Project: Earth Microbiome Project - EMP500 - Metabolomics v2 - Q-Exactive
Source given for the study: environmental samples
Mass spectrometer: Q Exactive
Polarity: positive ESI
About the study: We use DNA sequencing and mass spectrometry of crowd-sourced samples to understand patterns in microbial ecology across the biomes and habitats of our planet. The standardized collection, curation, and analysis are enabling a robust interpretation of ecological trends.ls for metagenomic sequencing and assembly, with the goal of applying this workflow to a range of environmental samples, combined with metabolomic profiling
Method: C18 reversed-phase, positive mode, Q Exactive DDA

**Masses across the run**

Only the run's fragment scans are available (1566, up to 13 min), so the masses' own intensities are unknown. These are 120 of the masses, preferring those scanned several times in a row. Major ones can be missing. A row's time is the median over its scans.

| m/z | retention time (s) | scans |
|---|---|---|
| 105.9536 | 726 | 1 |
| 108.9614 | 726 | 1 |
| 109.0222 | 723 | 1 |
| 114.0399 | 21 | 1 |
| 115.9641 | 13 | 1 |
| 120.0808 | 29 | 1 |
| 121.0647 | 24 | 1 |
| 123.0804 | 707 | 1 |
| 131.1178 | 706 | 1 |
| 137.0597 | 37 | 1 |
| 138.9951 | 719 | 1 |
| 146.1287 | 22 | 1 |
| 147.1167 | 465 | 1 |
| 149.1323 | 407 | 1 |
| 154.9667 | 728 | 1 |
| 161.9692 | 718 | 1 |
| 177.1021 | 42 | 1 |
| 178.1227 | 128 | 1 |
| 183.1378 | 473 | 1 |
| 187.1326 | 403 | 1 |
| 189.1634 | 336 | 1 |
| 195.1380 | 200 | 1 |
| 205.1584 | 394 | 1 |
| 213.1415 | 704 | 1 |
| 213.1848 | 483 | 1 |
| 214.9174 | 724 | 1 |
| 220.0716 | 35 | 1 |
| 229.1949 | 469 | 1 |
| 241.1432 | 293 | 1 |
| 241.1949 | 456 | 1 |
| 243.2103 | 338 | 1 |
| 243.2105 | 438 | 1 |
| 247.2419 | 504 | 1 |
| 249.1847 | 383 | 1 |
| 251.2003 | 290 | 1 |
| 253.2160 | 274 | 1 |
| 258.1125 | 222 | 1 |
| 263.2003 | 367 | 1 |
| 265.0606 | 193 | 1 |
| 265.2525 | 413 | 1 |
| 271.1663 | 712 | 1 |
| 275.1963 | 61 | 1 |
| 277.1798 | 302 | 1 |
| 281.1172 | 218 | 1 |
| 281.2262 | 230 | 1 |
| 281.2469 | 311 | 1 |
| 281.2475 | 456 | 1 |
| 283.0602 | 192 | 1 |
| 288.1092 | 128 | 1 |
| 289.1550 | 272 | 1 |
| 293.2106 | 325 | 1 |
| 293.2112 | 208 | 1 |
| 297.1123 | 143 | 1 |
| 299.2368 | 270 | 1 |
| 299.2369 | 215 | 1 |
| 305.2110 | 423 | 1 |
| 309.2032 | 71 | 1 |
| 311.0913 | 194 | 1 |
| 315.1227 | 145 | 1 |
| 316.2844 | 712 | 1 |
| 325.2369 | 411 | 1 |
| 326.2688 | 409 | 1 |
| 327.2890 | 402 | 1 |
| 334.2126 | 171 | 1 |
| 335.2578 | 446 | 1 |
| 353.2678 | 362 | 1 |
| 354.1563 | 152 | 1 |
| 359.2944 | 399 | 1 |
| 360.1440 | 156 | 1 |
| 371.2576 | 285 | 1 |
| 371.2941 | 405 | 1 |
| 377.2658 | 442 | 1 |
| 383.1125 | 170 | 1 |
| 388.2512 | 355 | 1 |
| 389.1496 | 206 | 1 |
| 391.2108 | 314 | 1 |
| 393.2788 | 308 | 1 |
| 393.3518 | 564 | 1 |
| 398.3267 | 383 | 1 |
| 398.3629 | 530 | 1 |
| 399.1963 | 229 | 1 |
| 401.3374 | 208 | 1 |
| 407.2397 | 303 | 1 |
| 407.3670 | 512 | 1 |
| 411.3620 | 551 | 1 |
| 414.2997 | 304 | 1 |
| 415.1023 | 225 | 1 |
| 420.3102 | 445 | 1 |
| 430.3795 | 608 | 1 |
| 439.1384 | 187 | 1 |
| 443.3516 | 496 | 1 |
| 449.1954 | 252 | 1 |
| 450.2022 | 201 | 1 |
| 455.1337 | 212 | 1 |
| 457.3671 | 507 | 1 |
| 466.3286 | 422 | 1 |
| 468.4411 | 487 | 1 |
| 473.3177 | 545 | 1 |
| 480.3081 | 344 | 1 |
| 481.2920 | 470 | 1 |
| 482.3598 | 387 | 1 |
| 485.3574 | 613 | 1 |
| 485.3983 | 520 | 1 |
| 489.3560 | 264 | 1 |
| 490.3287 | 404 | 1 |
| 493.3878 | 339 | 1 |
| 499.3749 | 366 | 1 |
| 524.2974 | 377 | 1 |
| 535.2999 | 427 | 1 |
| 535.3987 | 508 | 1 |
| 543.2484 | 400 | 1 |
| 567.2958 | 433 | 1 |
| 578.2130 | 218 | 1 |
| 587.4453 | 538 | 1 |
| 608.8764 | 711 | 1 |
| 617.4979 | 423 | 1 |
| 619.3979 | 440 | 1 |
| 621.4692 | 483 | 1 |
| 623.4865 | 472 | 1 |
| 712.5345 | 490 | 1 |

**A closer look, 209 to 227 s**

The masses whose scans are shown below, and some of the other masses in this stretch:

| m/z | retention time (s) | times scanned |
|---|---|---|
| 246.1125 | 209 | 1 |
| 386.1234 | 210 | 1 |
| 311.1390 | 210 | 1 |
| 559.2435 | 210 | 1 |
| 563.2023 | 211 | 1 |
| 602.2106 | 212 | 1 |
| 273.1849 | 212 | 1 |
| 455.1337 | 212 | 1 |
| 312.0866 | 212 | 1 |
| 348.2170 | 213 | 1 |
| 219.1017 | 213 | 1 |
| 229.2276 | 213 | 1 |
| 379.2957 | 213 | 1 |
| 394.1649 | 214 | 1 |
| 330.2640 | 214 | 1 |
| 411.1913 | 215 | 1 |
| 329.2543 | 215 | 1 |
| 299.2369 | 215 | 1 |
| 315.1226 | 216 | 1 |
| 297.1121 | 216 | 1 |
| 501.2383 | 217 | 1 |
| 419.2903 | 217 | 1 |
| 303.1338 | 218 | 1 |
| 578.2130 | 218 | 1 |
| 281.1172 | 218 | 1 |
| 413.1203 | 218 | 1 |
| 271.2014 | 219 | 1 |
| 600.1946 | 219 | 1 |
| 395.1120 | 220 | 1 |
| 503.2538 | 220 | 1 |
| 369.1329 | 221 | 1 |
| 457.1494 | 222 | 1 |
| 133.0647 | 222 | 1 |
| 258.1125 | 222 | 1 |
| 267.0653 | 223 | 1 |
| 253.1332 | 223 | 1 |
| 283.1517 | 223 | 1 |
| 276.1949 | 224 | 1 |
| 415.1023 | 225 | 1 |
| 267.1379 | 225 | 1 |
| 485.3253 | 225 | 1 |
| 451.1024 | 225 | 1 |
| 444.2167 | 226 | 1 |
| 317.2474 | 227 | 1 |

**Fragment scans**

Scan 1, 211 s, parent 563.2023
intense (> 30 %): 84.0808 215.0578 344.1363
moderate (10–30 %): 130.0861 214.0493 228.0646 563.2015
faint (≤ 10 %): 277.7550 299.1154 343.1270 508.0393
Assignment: Fragments with one fitting formula: 130.0861 C6H12NO2+, 84.0808 C5H10N+. Often a marker: 84.0808 (lysine or pipecolate immonium); isomers are possible. Candidate ion formulas, none certain: C30H31N2O9+ 0.29.

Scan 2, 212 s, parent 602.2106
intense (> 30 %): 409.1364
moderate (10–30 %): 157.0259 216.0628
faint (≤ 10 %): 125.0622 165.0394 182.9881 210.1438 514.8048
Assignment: Candidate ion formulas, none certain: C25H37N3O12P+ 0.39; C30H33N3NaO9+ 0.37.

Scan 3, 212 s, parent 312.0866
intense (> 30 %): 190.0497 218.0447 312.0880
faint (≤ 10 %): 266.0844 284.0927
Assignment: C17H14NO5+; most likely C17H13NO5 as [M+H]+. No structure assigned.
Fragment ions: 312.0880: C17H14NO5+ (precursor); 218.0447: C11H8NO4+ (loss of C6H6O); 190.0497: C10H8NO3+ (loss of C7H6O2)

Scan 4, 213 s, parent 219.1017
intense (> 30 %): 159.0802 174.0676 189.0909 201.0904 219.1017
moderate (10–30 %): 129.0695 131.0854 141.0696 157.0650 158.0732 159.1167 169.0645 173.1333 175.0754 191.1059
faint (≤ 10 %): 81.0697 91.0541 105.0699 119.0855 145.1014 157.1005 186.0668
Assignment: The ion is C13H15O3+.
Fragment ions: 219.1017: C13H15O3+ (precursor); 201.0904: C13H13O2+ (loss of H2O); 191.1059: C12H15O2+ (loss of CO); 189.0909: C12H13O2+ (loss of CH2O); 175.0754: C11H11O2+ (loss of C2H4O); 174.0676: C11H10O2+•; 169.0645: C12H9O+; 159.0802: C11H11O+ (loss of C2H4O2); 158.0732: C11H10O+•; 157.1005: C12H13+ (loss of CH2O3); 157.0650: C11H9O+ (loss of C2H6O2); 145.1014: C11H13+ (loss of C2H2O3); 141.0696: C11H9+ (loss of C2H6O3); 131.0854: C10H11+ (loss of C3H4O3); 129.0695: C10H9+ (loss of C3H6O3); 119.0855: C9H11+ (loss of C4H4O3); 105.0699: C8H9+ (loss of C5H6O3); 91.0541: C7H7+ (loss of C6H8O3); 81.0697: C6H9+ (loss of C7H6O3)

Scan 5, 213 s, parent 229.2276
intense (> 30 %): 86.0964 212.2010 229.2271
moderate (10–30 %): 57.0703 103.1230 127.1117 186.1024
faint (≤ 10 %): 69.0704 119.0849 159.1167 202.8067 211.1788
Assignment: C13H29N2O+; most likely C13H28N2O as [M+H]+. No structure assigned. Likely class: Carboximidic acids and derivatives.
Fragment ions: 229.2271: C13H29N2O+ (precursor); 212.2010: C13H26NO+ (loss of NH3); 127.1117: C8H15O+ (loss of C5H14N2); 103.1230: C5H15N2+ (loss of C8H14O); 86.0964: C5H12N+ (loss of C8H17NO); 69.0704: C5H9+ (loss of C8H20N2O); 57.0703: C4H9+ (loss of C9H20N2O)

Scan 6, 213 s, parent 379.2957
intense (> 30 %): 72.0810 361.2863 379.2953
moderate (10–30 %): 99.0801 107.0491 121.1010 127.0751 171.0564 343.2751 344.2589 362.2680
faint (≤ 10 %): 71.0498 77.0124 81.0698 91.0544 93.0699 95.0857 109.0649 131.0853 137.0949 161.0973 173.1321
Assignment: The ion is C22H39N2O3+.
Fragment ions: 379.2953: C22H39N2O3+ (precursor); 362.2680: C22H36NO3+ (loss of NH3); 344.2589: C22H34NO2+ (loss of H2O + NH3); 343.2751: C22H35N2O+ (loss of 2 H2O); 173.1321: C13H17+; 131.0853: C10H11+; 127.0751: C7H11O2+; 109.0649: C7H9O+; 107.0491: C7H7O+; 99.0801: C6H11O+; 95.0857: C7H11+; 93.0699: C7H9+; 91.0544: C7H7+; 81.0698: C6H9+; 77.0124: C4HN2+; 72.0810: C4H10N+; 71.0498: C4H7O+

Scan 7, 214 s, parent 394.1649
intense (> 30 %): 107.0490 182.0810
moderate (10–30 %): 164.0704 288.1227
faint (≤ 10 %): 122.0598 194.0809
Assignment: Ion formula probably C23H24NO5+.
Fragment ions: 288.1227: C16H18NO4+ (loss of C7H6O); 194.0809: C10H12NO3+; 182.0810: C9H12NO3+; 164.0704: C9H10NO2+; 122.0598: C7H8NO+; 107.0490: C7H7O+

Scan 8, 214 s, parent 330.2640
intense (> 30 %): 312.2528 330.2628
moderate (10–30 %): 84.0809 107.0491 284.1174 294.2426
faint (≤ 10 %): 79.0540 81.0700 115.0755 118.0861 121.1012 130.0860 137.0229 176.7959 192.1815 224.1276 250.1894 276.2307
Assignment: C18H36NO4+; most likely C18H35NO4 as [M+H]+. No structure assigned.
Fragment ions: 330.2628: C18H36NO4+ (precursor); 312.2528: C18H34NO3+ (loss of H2O); 294.2426: C18H32NO2+ (loss of 2 H2O); 130.0860: C6H12NO2+; 118.0861: C5H12NO2+; 115.0755: C6H11O2+; 107.0491: C7H7O+; 84.0809: C5H10N+; 81.0700: C6H9+; 79.0540: C6H7+

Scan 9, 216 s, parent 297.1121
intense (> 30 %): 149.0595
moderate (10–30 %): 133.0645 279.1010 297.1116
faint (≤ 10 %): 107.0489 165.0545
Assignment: The ion is C18H17O4+.
Fragment ions: 297.1116: C18H17O4+ (precursor); 279.1010: C18H15O3+ (loss of H2O); 149.0595: C9H9O2+ (loss of C9H8O2); 133.0645: C9H9O+ (loss of C9H8O3); 107.0489: C7H7O+ (loss of C11H10O3)

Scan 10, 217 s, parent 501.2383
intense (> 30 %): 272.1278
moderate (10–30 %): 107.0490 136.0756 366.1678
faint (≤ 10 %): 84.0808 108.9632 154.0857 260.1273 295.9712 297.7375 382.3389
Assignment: Ion formula probably C30H33N2O5+.
Fragment ions: 272.1278: C16H18NO3+; 260.1273: C15H18NO3+; 136.0756: C8H10NO+; 107.0490: C7H7O+

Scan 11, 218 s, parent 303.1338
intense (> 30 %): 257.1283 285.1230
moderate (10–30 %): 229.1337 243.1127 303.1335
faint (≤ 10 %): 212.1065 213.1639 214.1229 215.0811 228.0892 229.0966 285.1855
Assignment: C16H19N2O4+; most likely C16H18N2O4 as [M+H]+. No structure assigned.
Fragment ions: 303.1335: C16H19N2O4+ (precursor); 285.1230: C16H17N2O3+ (loss of H2O); 257.1283: C15H17N2O2+ (loss of CH2O2); 243.1127: C14H15N2O2+ (loss of C2H4O2); 229.1337: C14H17N2O+ (loss of C2H2O3); 215.0811: C12H11N2O2+ (loss of C4H8O2); 212.1065: C14H14NO+ (loss of C2H5NO3)

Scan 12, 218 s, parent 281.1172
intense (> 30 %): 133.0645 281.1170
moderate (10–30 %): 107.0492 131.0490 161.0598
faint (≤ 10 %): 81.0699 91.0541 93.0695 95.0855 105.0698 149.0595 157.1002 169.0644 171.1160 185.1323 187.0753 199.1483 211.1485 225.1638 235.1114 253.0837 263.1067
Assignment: The ion is C18H17O3+.
Fragment ions: 281.1170: C18H17O3+ (precursor); 263.1067: C18H15O2+ (loss of H2O); 235.1114: C17H15O+ (loss of CH2O2); 187.0753: C12H11O2+ (loss of C6H6O); 169.0644: C12H9O+ (loss of C6H8O2); 161.0598: C10H9O2+ (loss of C8H8O); 157.1002: C12H13+ (loss of C6H4O3); 149.0595: C9H9O2+ (loss of C9H8O); 133.0645: C9H9O+ (loss of C9H8O2); 131.0490: C9H7O+ (loss of C9H10O2); 107.0492: C7H7O+ (loss of C11H10O2); 105.0698: C8H9+ (loss of C10H8O3); 95.0855: C7H11+ (loss of C11H6O3); 93.0695: C7H9+ (loss of C11H8O3); 91.0541: C7H7+ (loss of C11H10O3); 81.0699: C6H9+

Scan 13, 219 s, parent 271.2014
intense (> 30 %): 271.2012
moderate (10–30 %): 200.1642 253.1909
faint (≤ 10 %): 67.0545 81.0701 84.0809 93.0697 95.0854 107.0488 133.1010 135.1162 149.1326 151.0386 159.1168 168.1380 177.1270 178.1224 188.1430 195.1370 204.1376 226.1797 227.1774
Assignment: C14H27N2O3+; most likely C14H26N2O3 as [M+H]+. No structure assigned.
Fragment ions: 271.2012: C14H27N2O3+ (precursor); 253.1909: C14H25N2O2+ (loss of H2O); 226.1797: C13H24NO2+ (loss of CH3NO); 204.1376: C13H18NO+; 200.1642: C11H22NO2+ (loss of C3H5NO); 195.1370: C12H19O2+ (loss of C2H8N2O); 188.1430: C13H18N+; 178.1224: C11H16NO+; 177.1270: C12H17O+; 168.1380: C10H18NO+ (loss of C4H9NO2); 159.1168: C12H15+; 95.0854: C7H11+ (loss of C7H16N2O3); 93.0697: C7H9+ (loss of C7H18N2O3); 84.0809: C5H10N+ (loss of C9H17NO3); 81.0701: C6H9+ (loss of C8H18N2O3); 67.0545: C5H7+
Chance of each structure for C14H26N2O3 [M+H]+: 6-(2-oxo-5-pentylimidazolidin-4-yl)hexanoic acid, CCCCCC1NC(=O)NC1CCCCCC(=O)O (15%); not listed (85%)

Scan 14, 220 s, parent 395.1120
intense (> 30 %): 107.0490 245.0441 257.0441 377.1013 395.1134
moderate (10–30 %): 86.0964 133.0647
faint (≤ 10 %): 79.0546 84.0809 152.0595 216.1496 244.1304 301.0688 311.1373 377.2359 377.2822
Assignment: Neutral losses: H2O to 377.1013. Fragments with one fitting formula: 107.0490 C7H7O+, 86.0964 C5H12N+, 84.0809 C5H10N+, 79.0546 C6H7+.

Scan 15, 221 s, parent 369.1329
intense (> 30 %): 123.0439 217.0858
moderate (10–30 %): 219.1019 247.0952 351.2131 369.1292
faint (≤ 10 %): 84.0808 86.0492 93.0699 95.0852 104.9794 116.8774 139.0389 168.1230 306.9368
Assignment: Ion formula probably C21H21O6+.
Fragment ions: 369.1292: C21H21O6+ (precursor); 219.1019: C13H15O3+ (loss of C8H6O3); 217.0858: C13H13O3+ (loss of C8H8O3); 139.0389: C7H7O3+; 123.0439: C7H7O2+; 93.0699: C7H9+
Chance of each structure for C21H20O6 [M+H]+: Cc1ccc(C2c3c(O)cc(O)cc3OC(c3ccc(O)c(O)c3)C2C)o1 (7%); Cc1cc(Cc2cc(O)ccc2O)c(O)c(Cc2cc(O)c(O)cc2O)c1 (4%); not listed (89%)

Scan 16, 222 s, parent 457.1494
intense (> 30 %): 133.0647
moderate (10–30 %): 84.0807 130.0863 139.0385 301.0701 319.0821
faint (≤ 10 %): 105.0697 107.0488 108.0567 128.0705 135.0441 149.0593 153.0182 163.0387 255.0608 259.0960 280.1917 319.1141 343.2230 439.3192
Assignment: Fragments with one fitting formula: 139.0385 C7H7O3+, 130.0863 C6H12NO2+, 128.0705 C6H10NO2+, 107.0488 C7H7O+, 84.0807 C5H10N+.

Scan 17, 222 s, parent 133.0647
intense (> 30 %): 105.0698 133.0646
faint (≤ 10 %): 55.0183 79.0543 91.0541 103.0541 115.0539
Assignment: The ion is C9H9O+.
Fragment ions: 133.0646: C9H9O+ (precursor); 115.0539: C9H7+ (loss of H2O); 105.0698: C8H9+ (loss of CO); 91.0541: C7H7+ (loss of C2H2O); 79.0543: C6H7+ (loss of C3H2O)

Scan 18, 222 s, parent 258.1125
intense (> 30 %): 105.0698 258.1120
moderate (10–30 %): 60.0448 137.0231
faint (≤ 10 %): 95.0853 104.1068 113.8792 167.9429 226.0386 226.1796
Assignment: C15H16NO3+; most likely C15H15NO3 as [M+H]+. No structure assigned.
Fragment ions: 258.1120: C15H16NO3+ (precursor); 137.0231: C7H5O3+ (loss of C8H11N); 105.0698: C8H9+ (loss of C7H7NO3); 95.0853: C7H11+ (loss of C8H5NO3); 60.0448: C2H6NO+ (loss of C13H10O2)

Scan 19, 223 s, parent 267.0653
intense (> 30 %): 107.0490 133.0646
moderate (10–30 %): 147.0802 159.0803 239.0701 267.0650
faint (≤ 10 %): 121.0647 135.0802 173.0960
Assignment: Ion formula probably C16H11O4+.

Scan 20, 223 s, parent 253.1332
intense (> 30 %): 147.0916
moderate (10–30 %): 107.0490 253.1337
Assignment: C16H17N2O+; most likely C16H16N2O as [M+H]+. No structure assigned.
Fragment ions: 253.1337: C16H17N2O+ (precursor); 147.0916: C9H11N2+ (loss of C7H6O); 107.0490: C7H7O+ (loss of C9H10N2)
Chance of each structure for C16H16N2O [M+H]+: CCc1nc2ccccc2n1Cc1ccccc1O (in silico) (19%); 4-[(2-ethylbenzimidazol-1-yl)methyl]phenol, CCc1nc2ccccc2n1Cc1ccc(O)cc1 (10%); 4-[(5,6-dimethylbenzimidazol-1-yl)methyl]phenol, Cc1cc2ncn(Cc3ccc(O)cc3)c2cc1C (4%); not listed (67%)

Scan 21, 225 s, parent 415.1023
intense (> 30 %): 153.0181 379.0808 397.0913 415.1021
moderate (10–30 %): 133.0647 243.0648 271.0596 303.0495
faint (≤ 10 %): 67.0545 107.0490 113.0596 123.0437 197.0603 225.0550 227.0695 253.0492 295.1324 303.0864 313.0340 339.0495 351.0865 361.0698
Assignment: The ion is C21H19O9+.
Fragment ions: 415.1021: C21H19O9+ (precursor); 397.0913: C21H17O8+ (loss of H2O); 379.0808: C21H15O7+ (loss of 2 H2O); 361.0698: C21H13O6+ (loss of 3 H2O); 351.0865: C20H15O6+ (loss of CH2O2 + H2O); 339.0495: C18H11O7+ (loss of C3H8O2); 313.0340: C16H9O7+ (loss of C5H10O2); 303.0864: C16H15O6+ (loss of C5H4O3); 303.0495: C15H11O7+ (loss of C6H8O2); 271.0596: C15H11O5+ (loss of C6H8O4); 253.0492: C15H9O4+ (loss of C6H10O5); 243.0648: C14H11O4+ (loss of C7H8O5); 227.0695: C14H11O3+ (loss of C7H8O6); 225.0550: C14H9O3+ (loss of C7H10O6); 197.0603: C13H9O2+; 153.0181: C7H5O4+; 133.0647: C9H9O+; 123.0437: C7H7O2+; 113.0596: C6H9O2+; 107.0490: C7H7O+; 67.0545: C5H7+

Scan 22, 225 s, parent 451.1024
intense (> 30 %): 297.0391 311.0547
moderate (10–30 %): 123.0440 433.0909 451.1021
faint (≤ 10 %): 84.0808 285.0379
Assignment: Ion formula probably C24H19O9+.
Fragment ions: 451.1021: C24H19O9+ (precursor); 433.0909: C24H17O8+ (loss of H2O); 311.0547: C17H11O6+ (loss of C7H8O3); 297.0391: C16H9O6+ (loss of C8H10O3); 123.0440: C7H7O2+

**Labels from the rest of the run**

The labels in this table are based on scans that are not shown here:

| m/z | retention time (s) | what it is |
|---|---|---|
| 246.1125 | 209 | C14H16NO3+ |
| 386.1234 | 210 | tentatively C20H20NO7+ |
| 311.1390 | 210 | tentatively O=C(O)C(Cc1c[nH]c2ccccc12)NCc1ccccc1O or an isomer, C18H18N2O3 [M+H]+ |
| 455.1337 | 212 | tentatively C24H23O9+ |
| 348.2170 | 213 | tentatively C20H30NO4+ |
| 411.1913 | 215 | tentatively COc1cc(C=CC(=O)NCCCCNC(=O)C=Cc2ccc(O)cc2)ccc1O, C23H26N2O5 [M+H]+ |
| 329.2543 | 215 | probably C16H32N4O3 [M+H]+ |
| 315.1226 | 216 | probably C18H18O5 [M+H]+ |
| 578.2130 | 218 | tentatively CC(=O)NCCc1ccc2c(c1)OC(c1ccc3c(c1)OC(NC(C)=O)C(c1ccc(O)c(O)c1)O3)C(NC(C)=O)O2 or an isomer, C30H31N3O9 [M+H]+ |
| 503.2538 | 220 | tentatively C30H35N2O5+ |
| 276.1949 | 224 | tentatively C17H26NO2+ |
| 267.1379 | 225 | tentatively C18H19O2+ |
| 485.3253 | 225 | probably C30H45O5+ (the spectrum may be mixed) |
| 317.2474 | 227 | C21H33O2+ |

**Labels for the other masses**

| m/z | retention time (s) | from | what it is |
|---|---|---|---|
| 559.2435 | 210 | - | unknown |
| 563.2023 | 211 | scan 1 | unknown |
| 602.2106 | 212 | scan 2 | unknown |
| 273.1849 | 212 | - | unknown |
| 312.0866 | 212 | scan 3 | probably C17H13NO5 [M+H]+ |
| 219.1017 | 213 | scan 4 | C13H15O3+ |
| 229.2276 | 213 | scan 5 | probably C13H28N2O [M+H]+ |
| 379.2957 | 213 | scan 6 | C22H39N2O3+ |
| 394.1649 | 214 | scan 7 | tentatively C23H24NO5+ |
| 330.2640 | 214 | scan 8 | probably C18H35NO4 [M+H]+ |
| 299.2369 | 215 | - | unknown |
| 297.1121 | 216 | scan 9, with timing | probably [M+H-H2O]+ of the molecule that gives 315.1226 (C18H18O5) |
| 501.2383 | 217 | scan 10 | tentatively C30H33N2O5+ |
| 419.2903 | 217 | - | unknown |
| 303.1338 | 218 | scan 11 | probably C16H18N2O4 [M+H]+ |
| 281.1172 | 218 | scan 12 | C18H17O3+ |
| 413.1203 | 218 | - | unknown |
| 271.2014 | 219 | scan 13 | probably C14H26N2O3 [M+H]+ |
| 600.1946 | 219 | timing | probably [M+Na]+ of the molecule that gives 578.2130 (C30H31N3O9) |
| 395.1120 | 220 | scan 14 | unknown |
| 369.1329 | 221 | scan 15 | tentatively C21H21O6+ |
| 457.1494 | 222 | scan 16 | unknown |
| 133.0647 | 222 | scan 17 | C9H9O+ |
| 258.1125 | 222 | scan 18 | probably C15H15NO3 [M+H]+ |
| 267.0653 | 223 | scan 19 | tentatively C16H11O4+ |
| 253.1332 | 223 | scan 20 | probably C16H16N2O [M+H]+ |
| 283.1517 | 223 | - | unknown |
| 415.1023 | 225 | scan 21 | C21H19O9+ |
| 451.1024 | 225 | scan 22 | tentatively C24H19O9+ |
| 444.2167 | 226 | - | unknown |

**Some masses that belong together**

- At 216 s, 2 masses probably come from one molecule, C18H18O5: 315.1226 [M+H]+ and 297.1121 [M+H-H2O]+.
- At 218 s, 2 masses probably come from one molecule, tentatively CC(=O)NCCc1ccc2c(c1)OC(c1ccc3c(c1)OC(NC(C)=O)C(c1ccc(O)c(O)c1)O3)C(NC(C)=O)O2 or an isomer (C30H31N3O9): 578.2130 [M+H]+ and 600.1946 [M+Na]+.